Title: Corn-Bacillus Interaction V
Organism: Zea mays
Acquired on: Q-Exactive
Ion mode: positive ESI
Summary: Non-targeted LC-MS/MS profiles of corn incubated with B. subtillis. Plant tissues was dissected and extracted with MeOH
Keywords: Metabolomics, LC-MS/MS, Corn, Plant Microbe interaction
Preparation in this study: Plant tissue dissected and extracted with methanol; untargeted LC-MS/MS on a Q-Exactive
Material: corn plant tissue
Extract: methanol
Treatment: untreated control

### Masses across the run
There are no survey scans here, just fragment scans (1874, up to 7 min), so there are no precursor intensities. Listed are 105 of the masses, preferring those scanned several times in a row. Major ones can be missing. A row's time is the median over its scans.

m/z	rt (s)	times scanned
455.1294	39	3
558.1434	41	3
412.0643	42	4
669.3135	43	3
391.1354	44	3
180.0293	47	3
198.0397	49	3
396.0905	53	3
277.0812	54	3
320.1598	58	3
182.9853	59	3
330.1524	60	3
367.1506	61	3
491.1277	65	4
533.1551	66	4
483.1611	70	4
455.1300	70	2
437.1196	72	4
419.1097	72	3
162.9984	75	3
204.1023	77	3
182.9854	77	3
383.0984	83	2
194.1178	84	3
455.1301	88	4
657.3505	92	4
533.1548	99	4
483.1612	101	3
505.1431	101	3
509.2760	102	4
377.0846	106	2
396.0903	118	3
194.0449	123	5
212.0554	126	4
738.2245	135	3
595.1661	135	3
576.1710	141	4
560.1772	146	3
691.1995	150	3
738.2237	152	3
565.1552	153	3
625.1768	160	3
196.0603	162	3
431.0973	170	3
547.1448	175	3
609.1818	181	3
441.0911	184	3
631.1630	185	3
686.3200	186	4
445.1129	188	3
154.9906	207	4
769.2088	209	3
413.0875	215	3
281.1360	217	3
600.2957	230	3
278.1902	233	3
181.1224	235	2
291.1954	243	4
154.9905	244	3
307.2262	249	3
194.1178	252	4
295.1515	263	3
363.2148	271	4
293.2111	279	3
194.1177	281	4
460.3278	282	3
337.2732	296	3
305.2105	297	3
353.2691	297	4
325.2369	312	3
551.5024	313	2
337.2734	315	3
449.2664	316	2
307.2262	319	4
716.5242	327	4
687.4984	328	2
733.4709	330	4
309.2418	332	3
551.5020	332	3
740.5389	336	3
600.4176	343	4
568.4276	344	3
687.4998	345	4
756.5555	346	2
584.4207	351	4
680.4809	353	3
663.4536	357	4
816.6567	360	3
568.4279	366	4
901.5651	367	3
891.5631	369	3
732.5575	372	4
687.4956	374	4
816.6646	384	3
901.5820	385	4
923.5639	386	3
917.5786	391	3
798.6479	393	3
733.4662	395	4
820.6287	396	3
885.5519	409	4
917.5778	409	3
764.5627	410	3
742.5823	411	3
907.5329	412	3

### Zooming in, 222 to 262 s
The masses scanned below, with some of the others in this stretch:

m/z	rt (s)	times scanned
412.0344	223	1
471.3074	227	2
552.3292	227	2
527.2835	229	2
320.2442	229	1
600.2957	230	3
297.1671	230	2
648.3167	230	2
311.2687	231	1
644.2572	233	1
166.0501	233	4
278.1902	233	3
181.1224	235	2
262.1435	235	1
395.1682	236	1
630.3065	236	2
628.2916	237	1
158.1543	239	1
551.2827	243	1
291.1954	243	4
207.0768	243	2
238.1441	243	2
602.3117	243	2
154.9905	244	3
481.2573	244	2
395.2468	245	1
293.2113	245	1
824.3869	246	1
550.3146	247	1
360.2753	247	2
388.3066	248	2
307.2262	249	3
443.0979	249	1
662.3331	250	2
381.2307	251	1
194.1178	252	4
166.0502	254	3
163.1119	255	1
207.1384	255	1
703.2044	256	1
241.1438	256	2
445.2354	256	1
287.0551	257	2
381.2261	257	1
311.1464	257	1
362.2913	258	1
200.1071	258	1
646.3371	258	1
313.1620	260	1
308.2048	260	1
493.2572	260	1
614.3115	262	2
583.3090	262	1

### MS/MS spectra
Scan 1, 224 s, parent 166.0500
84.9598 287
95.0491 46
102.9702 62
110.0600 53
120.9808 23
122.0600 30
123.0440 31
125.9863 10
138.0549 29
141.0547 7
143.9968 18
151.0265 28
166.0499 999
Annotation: Probably not a sample metabolite as such: calcium adduct ion, CaC2H12N3O3+.

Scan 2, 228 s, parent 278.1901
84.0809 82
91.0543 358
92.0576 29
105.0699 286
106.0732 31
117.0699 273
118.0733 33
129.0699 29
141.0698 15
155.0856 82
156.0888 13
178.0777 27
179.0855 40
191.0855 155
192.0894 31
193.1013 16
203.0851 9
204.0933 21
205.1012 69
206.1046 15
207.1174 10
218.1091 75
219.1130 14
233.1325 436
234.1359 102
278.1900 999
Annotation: [M+H]+ of Amitriptyline (C20H23N); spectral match. c1ccc2c(c1)CCc1ccccc1C2=CCCN(C)C.
Annotated peaks:
  84.0809 C5H10N+
  91.0543 C7H7+ benzyl/tropylium
  105.0699 C8H9+
  117.0699 C9H9+
  129.0699 C10H9+
  141.0698 C11H9+
  155.0856 C12H11+
  179.0855 C14H11+
  191.0855 C15H11+
  193.1013 C15H13+
  205.1012 C16H13+ (*C=C1c2ccccc2CCc2ccccc21)
  207.1174 C16H15+ (*C=C1c2ccccc2CCc2ccccc21)
  218.1091 C17H14+•
  233.1325 C18H17+
  278.1900 C20H24N+ precursor

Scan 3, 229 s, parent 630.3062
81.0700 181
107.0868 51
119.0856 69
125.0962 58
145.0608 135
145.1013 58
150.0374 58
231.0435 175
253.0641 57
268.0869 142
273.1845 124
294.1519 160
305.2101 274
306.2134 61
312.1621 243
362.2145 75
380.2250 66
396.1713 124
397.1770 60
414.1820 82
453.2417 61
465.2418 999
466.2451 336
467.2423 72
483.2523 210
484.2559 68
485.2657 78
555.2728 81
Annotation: Tentative composition C38H40N5O4+. This ion alone may not settle the call.
Annotated peaks:
  81.0700 C6H9+
  119.0856 C9H11+
  125.0962 C8H13O+
  145.0608 C5H9N2O3+
  145.1013 C11H13+
  268.0869 C18H10N3+
  273.1845 C18H25O2+
  305.2101 C19H29O3+
  312.1621 C22H20N2+•
  396.1713 C25H22N3O2+
  414.1820 C25H24N3O3+
  453.2417 C31H33O3+
  465.2418 C32H33O3+
  467.2423 C29H31N4O2+
  485.2657 C32H37O4+
  555.2728 C36H35N4O2+

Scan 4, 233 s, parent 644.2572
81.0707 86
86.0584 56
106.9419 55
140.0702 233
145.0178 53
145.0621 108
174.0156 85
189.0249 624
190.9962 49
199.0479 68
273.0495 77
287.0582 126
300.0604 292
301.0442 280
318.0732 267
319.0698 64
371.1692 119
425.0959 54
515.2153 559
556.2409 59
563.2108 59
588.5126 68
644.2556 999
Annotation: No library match. No formula scored well. Precursor loses C5H7NO3 to 515.2153. Small ions: 81.0707 C6H9+.

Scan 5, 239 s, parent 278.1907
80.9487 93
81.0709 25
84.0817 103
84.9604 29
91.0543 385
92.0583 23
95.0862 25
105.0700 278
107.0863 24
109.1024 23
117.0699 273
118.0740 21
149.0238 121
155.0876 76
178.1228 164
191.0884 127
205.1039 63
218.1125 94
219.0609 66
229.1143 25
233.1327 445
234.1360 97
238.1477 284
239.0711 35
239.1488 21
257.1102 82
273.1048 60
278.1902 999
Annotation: The ion is C20H24N+. Class: Dibenzocycloheptenes.
Annotated peaks:
  81.0709 C6H9+
  84.0817 C5H10N+
  91.0543 C7H7+
  95.0862 C7H11+
  105.0700 C8H9+
  107.0863 C8H11+
  117.0699 C9H9+
  233.1327 C18H17+
  278.1902 C20H24N+ precursor

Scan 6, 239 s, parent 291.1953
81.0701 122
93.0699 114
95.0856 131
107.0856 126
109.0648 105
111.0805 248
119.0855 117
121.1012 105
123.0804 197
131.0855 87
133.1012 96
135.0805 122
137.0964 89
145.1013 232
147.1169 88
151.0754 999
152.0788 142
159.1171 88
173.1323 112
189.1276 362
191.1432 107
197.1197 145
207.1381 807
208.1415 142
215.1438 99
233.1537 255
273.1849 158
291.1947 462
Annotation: The ion is C18H27O3+.
Annotated peaks:
  81.0701 C6H9+
  93.0699 C7H9+
  95.0856 C7H11+
  107.0856 C8H11+
  109.0648 C7H9O+
  111.0805 C7H11O+
  119.0855 C9H11+
  121.1012 C9H13+
  123.0804 C8H11O+
  131.0855 C10H11+
  133.1012 C10H13+
  135.0805 C9H11O+
  137.0964 C9H13O+
  145.1013 C11H13+
  147.1169 C11H15+
  151.0754 C9H11O2+
  159.1171 C12H15+
  173.1323 C13H17+
  189.1276 C13H17O+
  191.1432 C13H19O+
  207.1381 C13H19O2+
  215.1438 C15H19O+
  233.1537 C15H21O2+
  273.1849 C18H25O2+
  291.1947 C18H27O3+ precursor

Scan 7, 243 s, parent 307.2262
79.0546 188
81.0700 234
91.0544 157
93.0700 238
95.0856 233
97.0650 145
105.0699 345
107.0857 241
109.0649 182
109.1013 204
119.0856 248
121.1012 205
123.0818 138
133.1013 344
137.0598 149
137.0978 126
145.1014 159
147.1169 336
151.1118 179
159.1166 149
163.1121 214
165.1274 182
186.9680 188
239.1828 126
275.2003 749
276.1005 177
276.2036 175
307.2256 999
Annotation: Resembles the [M+H-2H2O]+ spectrum of FA 18:2;O3 (m/z 293.2111); the precursor differs by +CH2. That gives C19H31O3+. Suggests one more CH2 (methylated form or homolog). The link is tentative.
Annotated peaks:
  79.0546 C6H7+
  81.0700 C6H9+
  91.0544 C7H7+
  93.0700 C7H9+
  95.0856 C7H11+
  97.0650 C6H9O+
  105.0699 C8H9+
  107.0857 C8H11+
  109.0649 C7H9O+
  109.1013 C8H13+
  119.0856 C9H11+
  121.1012 C9H13+
  133.1013 C10H13+
  145.1014 C11H13+
  147.1169 C11H15+
  151.1118 C10H15O+
  159.1166 C12H15+
  163.1121 C11H15O+
  165.1274 C11H17O+
  275.2003 C18H27O2+
  307.2256 C19H31O3+ precursor

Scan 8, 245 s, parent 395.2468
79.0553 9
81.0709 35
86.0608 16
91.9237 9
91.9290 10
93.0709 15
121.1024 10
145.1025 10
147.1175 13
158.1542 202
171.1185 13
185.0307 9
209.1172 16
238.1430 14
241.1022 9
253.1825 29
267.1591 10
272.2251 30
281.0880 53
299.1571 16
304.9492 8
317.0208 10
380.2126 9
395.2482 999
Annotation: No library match. No formula scored well. Small ions: 147.1175 C11H15+, 93.0709 C7H9+, 86.0608 C4H8NO+, 81.0709 C6H9+.

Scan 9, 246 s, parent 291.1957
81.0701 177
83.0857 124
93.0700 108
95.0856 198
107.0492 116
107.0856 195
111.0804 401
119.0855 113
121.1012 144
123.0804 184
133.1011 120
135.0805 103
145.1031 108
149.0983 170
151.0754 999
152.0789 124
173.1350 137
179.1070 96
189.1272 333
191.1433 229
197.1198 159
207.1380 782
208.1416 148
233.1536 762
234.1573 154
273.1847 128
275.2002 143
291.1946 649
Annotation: The ion is C18H27O3+.
Annotated peaks:
  81.0701 C6H9+
  83.0857 C6H11+
  93.0700 C7H9+
  95.0856 C7H11+
  107.0492 C7H7O+
  107.0856 C8H11+
  111.0804 C7H11O+
  119.0855 C9H11+
  121.1012 C9H13+
  123.0804 C8H11O+
  133.1011 C10H13+
  135.0805 C9H11O+
  151.0754 C9H11O2+
  179.1070 C11H15O2+
  189.1272 C13H17O+
  191.1433 C13H19O+
  207.1380 C13H19O2+
  233.1536 C15H21O2+
  273.1847 C18H25O2+
  291.1946 C18H27O3+ precursor

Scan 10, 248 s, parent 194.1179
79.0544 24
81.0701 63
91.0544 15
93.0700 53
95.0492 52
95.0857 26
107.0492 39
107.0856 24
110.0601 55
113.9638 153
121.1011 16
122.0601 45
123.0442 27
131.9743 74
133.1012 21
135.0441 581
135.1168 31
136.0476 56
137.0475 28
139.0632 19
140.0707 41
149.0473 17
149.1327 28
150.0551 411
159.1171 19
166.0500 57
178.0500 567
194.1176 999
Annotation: The ion is C11H16NO2+.
Annotated peaks:
  79.0544 C6H7+
  81.0701 C6H9+
  93.0700 C7H9+
  95.0492 C6H7O+
  95.0857 C7H11+
  107.0492 C7H7O+
  107.0856 C8H11+
  110.0601 C6H8NO+
  122.0601 C7H8NO+
  123.0442 C7H7O2+
  135.0441 C8H7O2+
  135.1168 C10H15+
  140.0707 C7H10NO2+
  150.0551 C8H8NO2+
  194.1176 C11H16NO2+ precursor

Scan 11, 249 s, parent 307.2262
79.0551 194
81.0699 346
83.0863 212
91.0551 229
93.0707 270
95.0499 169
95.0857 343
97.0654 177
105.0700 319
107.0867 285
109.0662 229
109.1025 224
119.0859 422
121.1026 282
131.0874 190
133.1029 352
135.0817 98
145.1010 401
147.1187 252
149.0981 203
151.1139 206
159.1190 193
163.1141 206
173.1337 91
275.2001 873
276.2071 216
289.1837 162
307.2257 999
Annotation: The ion is C19H31O3+.
Annotated peaks:
  79.0551 C6H7+
  81.0699 C6H9+
  83.0863 C6H11+
  91.0551 C7H7+
  93.0707 C7H9+
  95.0499 C6H7O+
  95.0857 C7H11+
  97.0654 C6H9O+
  105.0700 C8H9+
  119.0859 C9H11+
  145.1010 C11H13+
  173.1337 C13H17+
  275.2001 C18H27O2+
  276.2071 C18H28O2+•
  307.2257 C19H31O3+ precursor
Ranked candidates for C19H30O3 [M+H]+:
  CCC=CCC1C(=O)C=CC1CCCCCCCC(=O)OC: 0.10
  not listed: 0.90

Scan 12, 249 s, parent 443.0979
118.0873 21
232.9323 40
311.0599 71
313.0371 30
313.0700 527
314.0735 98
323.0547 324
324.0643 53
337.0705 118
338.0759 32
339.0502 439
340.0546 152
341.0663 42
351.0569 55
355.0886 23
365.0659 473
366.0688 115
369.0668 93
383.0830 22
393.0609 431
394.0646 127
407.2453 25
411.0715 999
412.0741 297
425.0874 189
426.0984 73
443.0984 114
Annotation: Likely formula C22H18O10 ([M+H]+, ion C22H19O10+).
Annotated peaks:
  313.0700 C17H13O6+
  323.0547 C18H11O6+
  337.0705 C19H13O6+
  339.0502 C18H11O7+
  341.0663 C18H13O7+
  365.0659 C20H13O7+
  393.0609 C21H13O8+
  411.0715 C21H15O9+
  425.0874 C22H17O9+
  443.0984 C22H19O10+ precursor

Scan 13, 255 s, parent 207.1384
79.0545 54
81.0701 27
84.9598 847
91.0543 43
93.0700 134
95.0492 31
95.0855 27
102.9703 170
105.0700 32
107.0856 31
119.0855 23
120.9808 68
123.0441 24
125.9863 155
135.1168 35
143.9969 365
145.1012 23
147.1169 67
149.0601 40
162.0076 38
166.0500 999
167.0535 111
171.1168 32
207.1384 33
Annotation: The ion is C13H19O2+. A better scan would help confirm this. Much of the strong signal is not assigned to this ion.

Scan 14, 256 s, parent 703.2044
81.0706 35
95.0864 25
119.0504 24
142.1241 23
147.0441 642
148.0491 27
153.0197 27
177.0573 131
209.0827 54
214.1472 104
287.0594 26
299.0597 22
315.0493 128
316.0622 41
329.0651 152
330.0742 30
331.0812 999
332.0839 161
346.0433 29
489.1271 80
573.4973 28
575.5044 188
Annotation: Tentative composition C37H35O14+.
Annotated peaks:
  147.0441 C9H7O2+
  315.0493 C16H11O7+
  329.0651 C17H13O7+
  331.0812 C17H15O7+
  489.1271 C20H25O14+

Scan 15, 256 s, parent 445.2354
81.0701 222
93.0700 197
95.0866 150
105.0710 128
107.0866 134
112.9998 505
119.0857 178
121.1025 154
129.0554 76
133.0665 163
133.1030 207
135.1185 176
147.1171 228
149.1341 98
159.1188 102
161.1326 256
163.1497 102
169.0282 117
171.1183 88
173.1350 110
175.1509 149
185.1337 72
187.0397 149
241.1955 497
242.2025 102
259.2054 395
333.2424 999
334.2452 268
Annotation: Likely formula C22H37O7P ([M+H]+, ion C22H38O7P+).
Annotated peaks:
  81.0701 C6H9+
  93.0700 C7H9+
  95.0866 C7H11+
  107.0866 C8H11+
  112.9998 CH6O4P+
  119.0857 C9H11+
  129.0554 C6H9O3+
  147.1171 C11H15+
  161.1326 C12H17+
  185.1337 C14H17+
  187.0397 C11H7O3+
  241.1955 C18H25+
  242.2025 C18H26+•
  259.2054 C18H27O+
  333.2424 C21H33O3+
Ranked candidates for C22H37O7P [M+H]+:
  CCC=CCC=CCC=CCC=CCCCCC(=O)OCC(O)COP(=O)(O)OC (in silico): 0.08
  CCC=CCC=CCC=CCC=CCCCCC(=O)OC(CO)COP(=O)(O)OC (in silico): 0.03
  not listed: 0.89

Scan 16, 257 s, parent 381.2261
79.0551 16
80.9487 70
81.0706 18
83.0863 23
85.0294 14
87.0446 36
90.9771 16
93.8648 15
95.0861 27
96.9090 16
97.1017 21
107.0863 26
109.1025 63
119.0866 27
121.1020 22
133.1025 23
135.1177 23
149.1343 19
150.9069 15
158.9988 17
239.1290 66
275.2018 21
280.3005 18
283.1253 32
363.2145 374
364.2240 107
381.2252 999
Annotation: Best formula C21H32O6 as [M+H]+; not identified further.
Annotated peaks:
  79.0551 C6H7+
  81.0706 C6H9+
  83.0863 C6H11+
  87.0446 C4H7O2+
  95.0861 C7H11+
  97.1017 C7H13+
  107.0863 C8H11+
  119.0866 C9H11+
  121.1020 C9H13+
  135.1177 C10H15+
  239.1290 C13H19O4+
  275.2018 C18H27O2+
  363.2145 C21H31O5+
  364.2240 C21H32O5+•
  381.2252 C21H33O6+ precursor

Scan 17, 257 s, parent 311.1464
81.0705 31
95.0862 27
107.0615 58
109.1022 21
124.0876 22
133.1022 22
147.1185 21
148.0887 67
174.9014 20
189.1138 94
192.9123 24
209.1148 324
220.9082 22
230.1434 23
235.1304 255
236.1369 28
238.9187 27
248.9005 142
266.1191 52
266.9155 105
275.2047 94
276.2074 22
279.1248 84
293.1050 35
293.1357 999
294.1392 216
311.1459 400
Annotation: Likely formula C14H24O6 ([M+Na]+, ion C14H24NaO6+).
Annotated peaks:
  209.1148 C10H18NaO3+
  235.1304 C12H20NaO3+
  293.1357 C14H22NaO5+
  311.1459 C14H24NaO6+ precursor

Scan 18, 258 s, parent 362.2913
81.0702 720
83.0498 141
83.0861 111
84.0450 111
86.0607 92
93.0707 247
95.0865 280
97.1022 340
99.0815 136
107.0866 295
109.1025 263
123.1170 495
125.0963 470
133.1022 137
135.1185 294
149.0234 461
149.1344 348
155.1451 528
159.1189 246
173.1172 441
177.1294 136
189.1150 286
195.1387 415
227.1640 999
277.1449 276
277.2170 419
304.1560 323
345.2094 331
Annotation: Likely formula C19H36O5 ([M+NH4]+, ion C19H40NO5+).
Annotated peaks:
  81.0702 C6H9+
  83.0498 C5H7O+
  83.0861 C6H11+
  93.0707 C7H9+
  95.0865 C7H11+
  97.1022 C7H13+
  99.0815 C6H11O+
  107.0866 C8H11+
  123.1170 C9H15+
  125.0963 C8H13O+
  133.1022 C10H13+
  173.1172 C9H17O3+
  195.1387 C12H19O2+
  277.2170 C18H29O2+

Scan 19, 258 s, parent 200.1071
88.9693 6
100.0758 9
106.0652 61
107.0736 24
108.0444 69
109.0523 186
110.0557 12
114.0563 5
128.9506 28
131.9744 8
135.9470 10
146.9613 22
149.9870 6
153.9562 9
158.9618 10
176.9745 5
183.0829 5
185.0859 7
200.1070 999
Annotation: Likely formula C13H13NO ([M+H]+, ion C13H14NO+). Class: Benzene and substituted derivatives.
Annotated peaks:
  100.0758 C5H10NO+
  106.0652 C7H8N+
  107.0736 C7H9N+•
  108.0444 C6H6NO+
  109.0523 C6H7NO+•
  200.1070 C13H14NO+ precursor
Ranked candidates for C13H13NO [M+H]+:
  p-(p-Toluidino)phenol, Cc1ccc(Nc2ccc(O)cc2)cc1: 0.16
  4-(2-methylanilino)phenol, Cc1ccccc1Nc1ccc(O)cc1: 0.03
  not listed: 0.81

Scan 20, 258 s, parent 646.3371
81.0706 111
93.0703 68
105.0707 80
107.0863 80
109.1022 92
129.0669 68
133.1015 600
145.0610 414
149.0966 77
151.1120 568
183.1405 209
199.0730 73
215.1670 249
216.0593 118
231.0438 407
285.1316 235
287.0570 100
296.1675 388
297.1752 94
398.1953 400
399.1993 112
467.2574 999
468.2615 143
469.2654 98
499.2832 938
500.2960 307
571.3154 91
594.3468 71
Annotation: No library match. No formula scored well. Small ions: 149.0966 C10H13O+, 133.1015 C10H13+, 109.1022 C8H13+, 107.0863 C8H11+, 105.0707 C8H9+, 93.0703 C7H9+, 81.0706 C6H9+.

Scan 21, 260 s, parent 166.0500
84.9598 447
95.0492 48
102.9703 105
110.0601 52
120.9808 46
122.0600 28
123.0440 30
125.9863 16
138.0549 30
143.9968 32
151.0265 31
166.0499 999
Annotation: Probably not a sample metabolite as such: calcium adduct ion, CaC2H12N3O3+.

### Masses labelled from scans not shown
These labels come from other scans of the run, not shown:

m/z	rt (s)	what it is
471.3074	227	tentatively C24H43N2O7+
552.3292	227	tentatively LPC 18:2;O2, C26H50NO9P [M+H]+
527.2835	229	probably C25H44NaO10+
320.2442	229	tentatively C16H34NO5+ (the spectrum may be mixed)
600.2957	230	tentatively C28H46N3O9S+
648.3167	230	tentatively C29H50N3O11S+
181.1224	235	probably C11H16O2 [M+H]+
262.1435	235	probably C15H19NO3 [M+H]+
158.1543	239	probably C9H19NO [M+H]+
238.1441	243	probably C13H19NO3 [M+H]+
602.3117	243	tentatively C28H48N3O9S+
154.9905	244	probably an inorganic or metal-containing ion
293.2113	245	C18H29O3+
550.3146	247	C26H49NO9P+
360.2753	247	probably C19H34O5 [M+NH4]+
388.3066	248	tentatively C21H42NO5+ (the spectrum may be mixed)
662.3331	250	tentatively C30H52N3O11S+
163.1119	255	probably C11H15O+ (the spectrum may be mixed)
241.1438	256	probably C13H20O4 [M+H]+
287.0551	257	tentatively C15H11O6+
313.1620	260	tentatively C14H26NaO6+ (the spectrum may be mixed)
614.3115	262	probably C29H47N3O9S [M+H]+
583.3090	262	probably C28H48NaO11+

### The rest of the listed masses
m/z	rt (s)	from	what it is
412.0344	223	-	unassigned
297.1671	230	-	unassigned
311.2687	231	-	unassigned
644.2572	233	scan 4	unassigned
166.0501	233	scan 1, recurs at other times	probably a calcium adduct ion (perhaps background, or a peak's tail)
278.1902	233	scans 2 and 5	putatively Amitriptyline, C20H23N [M+H]+
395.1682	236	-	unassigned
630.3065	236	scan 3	tentatively C38H40N5O4+
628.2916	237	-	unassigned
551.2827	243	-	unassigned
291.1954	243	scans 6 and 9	C18H27O3+
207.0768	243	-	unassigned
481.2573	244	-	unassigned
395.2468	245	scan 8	unassigned
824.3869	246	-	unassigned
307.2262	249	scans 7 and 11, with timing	probably [M+H-2H2O]+ of the molecule that gives 360.2753 (C19H34O5)
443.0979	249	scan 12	probably C22H18O10 [M+H]+
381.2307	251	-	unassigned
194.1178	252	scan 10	C11H16NO2+
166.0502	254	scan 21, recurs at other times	probably a calcium adduct ion (perhaps background, or a peak's tail)
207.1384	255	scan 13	probably C13H19O2+ (the spectrum may be mixed)
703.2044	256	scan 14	tentatively C37H35O14+
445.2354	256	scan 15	probably C22H37O7P [M+H]+
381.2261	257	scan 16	probably C21H32O6 [M+H]+
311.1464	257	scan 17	probably C14H24O6 [M+Na]+
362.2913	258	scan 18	probably C19H36O5 [M+NH4]+
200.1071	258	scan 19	probably C13H13NO [M+H]+
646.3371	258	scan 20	unassigned
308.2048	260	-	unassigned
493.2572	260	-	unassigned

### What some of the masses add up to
- At 247 s, 2 masses probably come from one molecule, C19H34O5: 360.2753 [M+NH4]+ and 307.2262 [M+H-2H2O]+.